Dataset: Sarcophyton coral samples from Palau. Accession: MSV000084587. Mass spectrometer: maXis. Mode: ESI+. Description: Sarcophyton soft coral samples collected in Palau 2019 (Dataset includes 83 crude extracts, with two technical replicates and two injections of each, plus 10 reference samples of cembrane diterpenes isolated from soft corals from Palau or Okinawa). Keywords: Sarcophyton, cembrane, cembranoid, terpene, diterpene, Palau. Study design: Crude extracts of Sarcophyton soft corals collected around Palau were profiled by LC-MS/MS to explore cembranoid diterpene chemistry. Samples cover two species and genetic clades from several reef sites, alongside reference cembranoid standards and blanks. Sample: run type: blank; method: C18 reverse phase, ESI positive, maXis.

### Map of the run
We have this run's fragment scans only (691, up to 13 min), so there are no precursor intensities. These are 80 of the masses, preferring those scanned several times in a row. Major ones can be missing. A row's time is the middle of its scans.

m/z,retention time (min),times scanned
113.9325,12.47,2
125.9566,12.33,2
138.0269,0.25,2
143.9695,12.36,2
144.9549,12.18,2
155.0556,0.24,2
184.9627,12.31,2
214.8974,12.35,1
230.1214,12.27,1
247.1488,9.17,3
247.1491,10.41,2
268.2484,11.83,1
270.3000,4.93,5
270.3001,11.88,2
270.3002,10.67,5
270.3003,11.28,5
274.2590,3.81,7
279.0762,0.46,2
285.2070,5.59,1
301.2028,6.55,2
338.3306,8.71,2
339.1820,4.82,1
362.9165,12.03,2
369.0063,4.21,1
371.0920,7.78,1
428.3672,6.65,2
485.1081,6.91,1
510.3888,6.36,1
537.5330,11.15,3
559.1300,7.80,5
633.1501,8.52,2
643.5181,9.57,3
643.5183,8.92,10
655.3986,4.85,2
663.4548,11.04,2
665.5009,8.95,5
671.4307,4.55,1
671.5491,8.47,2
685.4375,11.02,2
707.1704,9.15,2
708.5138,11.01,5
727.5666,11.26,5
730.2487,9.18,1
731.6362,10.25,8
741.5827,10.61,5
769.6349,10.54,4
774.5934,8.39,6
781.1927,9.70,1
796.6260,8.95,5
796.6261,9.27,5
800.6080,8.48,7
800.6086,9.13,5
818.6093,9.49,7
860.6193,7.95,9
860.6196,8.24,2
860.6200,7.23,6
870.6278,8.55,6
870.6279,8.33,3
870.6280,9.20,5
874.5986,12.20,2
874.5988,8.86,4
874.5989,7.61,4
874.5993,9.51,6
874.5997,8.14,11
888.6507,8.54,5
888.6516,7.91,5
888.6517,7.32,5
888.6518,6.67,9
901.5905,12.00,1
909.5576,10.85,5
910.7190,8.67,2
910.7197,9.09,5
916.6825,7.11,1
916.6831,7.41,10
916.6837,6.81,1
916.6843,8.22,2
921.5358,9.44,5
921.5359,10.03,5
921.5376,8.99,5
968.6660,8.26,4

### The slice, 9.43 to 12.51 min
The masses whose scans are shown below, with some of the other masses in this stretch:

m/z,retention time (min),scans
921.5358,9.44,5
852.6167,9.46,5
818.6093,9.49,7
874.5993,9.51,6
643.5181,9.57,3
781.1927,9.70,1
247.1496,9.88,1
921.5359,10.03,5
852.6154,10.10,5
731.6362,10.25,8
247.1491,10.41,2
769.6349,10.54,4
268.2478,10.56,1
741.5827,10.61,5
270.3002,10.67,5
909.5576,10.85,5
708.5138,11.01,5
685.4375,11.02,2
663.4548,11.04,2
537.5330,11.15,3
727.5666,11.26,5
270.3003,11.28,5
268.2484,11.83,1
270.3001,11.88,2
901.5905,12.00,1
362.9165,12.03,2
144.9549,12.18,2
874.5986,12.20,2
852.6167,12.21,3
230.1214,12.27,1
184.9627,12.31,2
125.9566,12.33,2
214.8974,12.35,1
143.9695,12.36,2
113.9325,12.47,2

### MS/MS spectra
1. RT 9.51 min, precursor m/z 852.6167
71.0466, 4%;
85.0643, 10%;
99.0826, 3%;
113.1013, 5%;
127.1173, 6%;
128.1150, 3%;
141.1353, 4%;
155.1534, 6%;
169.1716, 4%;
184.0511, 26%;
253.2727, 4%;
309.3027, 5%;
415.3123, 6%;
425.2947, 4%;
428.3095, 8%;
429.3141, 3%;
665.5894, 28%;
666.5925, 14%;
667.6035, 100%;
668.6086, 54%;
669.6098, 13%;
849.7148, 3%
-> Best ion formula, uncertain: C48H87NO9P+.
Peak formulas, by exact mass:
  m/z 668.6086 C41H83NO3P+ (C7H4O6 lost)
  m/z 667.6035 C45H79O3+ (C3H8NO6P lost)
  m/z 184.0511 C12H8O2+•
  m/z 85.0643 C5H9O+

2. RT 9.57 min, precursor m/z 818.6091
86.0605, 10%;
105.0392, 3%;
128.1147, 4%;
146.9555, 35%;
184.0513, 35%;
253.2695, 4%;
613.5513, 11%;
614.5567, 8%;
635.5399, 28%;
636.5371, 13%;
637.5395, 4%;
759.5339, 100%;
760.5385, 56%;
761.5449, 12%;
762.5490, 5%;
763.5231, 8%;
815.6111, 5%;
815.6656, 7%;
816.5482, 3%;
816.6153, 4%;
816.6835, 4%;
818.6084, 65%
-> Losses from the precursor: C3H9N to 759.5339. Fragments with one fitting formula: 86.0605 C4H8NO+. No formula scored well. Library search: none.

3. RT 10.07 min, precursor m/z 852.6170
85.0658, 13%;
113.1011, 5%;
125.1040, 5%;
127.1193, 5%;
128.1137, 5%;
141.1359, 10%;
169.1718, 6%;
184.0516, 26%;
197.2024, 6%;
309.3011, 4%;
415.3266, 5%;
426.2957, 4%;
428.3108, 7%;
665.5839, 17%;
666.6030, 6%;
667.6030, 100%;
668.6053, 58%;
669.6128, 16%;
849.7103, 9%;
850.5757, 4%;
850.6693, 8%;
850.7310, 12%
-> Best ion formula, uncertain: C48H87NO9P+.
Peak formulas, by exact mass:
  m/z 667.6030 C45H79O3+ (C3H8NO6P lost)
  m/z 666.6030 C41H80NO5+ (C7H7O4P lost)
  m/z 665.5839 C38H82O6P+ (C10H5NO3 lost)

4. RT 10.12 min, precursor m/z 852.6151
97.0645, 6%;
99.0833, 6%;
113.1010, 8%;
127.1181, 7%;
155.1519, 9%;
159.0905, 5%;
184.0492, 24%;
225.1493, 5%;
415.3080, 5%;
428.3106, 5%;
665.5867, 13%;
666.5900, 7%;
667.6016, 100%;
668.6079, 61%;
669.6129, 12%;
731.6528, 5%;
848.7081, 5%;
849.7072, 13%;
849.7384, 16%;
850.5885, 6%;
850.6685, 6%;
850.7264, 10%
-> Best ion formula, uncertain: C48H87NO9P+.
Peak formulas, by exact mass:
  m/z 731.6528 C47H87O5+ (CNO4P lost)
  m/z 668.6079 C45H80O3+•
  m/z 667.6016 C45H79O3+ (C3H8NO6P lost)
  m/z 225.1493 C13H21O3+
  m/z 97.0645 C6H9O+

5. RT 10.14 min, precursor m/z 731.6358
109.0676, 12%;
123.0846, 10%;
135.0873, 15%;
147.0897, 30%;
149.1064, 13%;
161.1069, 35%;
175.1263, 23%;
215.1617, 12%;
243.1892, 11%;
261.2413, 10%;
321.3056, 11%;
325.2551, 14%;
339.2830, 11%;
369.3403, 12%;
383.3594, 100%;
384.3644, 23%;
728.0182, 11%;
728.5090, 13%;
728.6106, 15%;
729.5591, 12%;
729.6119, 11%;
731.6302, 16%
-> Fragments with one fitting formula: 161.1069 C10H13N2+. No formula scored well. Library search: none.

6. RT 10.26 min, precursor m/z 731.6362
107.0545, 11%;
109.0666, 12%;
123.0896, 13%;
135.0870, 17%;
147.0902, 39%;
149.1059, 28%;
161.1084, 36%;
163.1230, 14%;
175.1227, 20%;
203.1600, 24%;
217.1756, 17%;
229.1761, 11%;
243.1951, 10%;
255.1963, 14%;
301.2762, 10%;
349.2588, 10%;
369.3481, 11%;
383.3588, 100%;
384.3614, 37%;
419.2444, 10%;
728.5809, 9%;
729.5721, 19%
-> Fragments with one fitting formula: 163.1230 C10H15N2+. No formula scored well. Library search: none.

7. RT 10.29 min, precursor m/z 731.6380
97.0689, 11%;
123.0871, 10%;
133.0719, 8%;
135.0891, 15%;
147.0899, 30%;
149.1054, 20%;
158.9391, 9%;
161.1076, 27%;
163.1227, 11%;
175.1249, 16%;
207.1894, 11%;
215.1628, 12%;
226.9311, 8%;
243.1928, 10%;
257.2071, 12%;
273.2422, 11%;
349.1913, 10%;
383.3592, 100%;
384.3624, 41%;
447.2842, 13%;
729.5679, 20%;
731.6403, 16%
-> Fragments with one fitting formula: 163.1227 C10H15N2+, 161.1076 C10H13N2+. No formula scored well. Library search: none.

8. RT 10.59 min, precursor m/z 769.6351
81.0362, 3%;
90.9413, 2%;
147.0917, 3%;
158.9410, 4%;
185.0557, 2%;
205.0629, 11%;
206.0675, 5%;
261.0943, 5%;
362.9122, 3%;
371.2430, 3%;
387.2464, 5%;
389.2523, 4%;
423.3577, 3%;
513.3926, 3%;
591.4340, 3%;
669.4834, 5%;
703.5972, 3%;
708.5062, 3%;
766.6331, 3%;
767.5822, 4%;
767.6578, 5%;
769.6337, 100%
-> Fragments with one fitting formula: 147.0917 C9H11N2+. No formula scored well. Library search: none.

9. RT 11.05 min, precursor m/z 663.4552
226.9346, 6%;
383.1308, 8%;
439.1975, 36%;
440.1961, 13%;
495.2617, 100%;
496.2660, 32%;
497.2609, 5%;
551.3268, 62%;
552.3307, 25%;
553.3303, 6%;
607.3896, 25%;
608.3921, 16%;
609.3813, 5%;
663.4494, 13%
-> Composition C42H64O4P+; not identified further. This scan alone may not settle the call.

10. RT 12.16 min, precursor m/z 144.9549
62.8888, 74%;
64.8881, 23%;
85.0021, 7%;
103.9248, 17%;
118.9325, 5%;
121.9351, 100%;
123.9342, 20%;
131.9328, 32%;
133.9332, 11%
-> Likely inorganic or metal-containing ion.

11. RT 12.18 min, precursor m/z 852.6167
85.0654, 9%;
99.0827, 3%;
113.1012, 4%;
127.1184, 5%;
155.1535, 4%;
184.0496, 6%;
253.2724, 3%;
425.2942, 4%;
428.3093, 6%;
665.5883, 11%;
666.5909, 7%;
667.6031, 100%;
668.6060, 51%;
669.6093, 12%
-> Best ion formula, uncertain: C48H87NO9P+.
Peak formulas, by exact mass:
  m/z 667.6031 C45H79O3+ (C3H8NO6P lost)
  m/z 665.5883 C45H77O3+ (C3H10NO6P lost)
  m/z 85.0654 C5H9O+

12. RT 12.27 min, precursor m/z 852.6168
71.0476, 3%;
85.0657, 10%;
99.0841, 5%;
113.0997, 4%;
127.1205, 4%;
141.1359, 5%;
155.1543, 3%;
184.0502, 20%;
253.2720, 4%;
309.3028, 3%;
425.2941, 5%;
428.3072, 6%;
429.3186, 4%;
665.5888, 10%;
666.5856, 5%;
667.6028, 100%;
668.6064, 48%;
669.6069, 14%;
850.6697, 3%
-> Best ion formula, uncertain: C48H87NO9P+.
Peak formulas, by exact mass:
  m/z 667.6028 C45H79O3+ (C3H8NO6P lost)
  m/z 665.5888 C45H77O3+ (C3H10NO6P lost)
  m/z 85.0657 C5H9O+

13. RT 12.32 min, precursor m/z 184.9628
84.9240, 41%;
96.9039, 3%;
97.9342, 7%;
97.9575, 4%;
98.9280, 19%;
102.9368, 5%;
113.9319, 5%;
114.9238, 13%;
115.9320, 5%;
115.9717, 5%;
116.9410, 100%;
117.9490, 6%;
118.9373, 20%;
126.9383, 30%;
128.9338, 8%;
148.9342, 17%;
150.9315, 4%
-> Likely inorganic or metal-containing ion.

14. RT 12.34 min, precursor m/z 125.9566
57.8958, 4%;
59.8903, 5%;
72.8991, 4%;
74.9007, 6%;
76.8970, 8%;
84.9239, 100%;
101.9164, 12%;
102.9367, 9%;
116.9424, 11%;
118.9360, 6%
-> Likely inorganic or metal-containing ion.

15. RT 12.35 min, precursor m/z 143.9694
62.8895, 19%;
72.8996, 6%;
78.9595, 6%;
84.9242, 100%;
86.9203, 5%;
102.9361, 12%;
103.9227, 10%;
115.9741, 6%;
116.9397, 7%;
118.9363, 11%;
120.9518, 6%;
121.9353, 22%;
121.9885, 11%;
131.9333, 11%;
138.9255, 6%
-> Likely inorganic or metal-containing ion.

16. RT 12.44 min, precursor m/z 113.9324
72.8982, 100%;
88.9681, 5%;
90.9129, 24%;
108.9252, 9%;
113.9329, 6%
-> Likely inorganic or metal-containing ion.

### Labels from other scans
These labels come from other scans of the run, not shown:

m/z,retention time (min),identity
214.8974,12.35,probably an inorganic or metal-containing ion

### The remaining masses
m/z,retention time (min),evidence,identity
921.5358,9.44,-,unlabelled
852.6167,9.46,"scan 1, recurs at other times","tentatively C48H87NO9P+ (perhaps background, or a peak's tail)"
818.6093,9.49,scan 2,unlabelled
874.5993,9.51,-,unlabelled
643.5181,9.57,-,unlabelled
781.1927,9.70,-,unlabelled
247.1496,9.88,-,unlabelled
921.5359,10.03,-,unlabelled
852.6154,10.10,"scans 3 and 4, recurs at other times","tentatively C48H87NO9P+ (perhaps background, or a peak's tail)"
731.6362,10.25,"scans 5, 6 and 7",unlabelled
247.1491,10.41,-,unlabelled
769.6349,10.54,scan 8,unlabelled
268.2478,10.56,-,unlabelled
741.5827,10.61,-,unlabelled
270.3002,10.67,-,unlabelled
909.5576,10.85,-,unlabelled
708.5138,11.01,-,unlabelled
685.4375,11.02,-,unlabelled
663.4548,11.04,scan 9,probably C42H64O4P+
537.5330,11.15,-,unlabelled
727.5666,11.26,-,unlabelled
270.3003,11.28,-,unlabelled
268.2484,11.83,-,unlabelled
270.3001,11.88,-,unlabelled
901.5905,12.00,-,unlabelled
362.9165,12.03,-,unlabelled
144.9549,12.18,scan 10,probably an inorganic or metal-containing ion
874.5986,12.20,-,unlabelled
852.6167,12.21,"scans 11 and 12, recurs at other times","tentatively C48H87NO9P+ (perhaps background, or a peak's tail)"
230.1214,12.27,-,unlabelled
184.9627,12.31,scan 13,probably an inorganic or metal-containing ion
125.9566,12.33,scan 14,probably an inorganic or metal-containing ion
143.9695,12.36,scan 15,probably an inorganic or metal-containing ion
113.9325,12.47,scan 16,probably an inorganic or metal-containing ion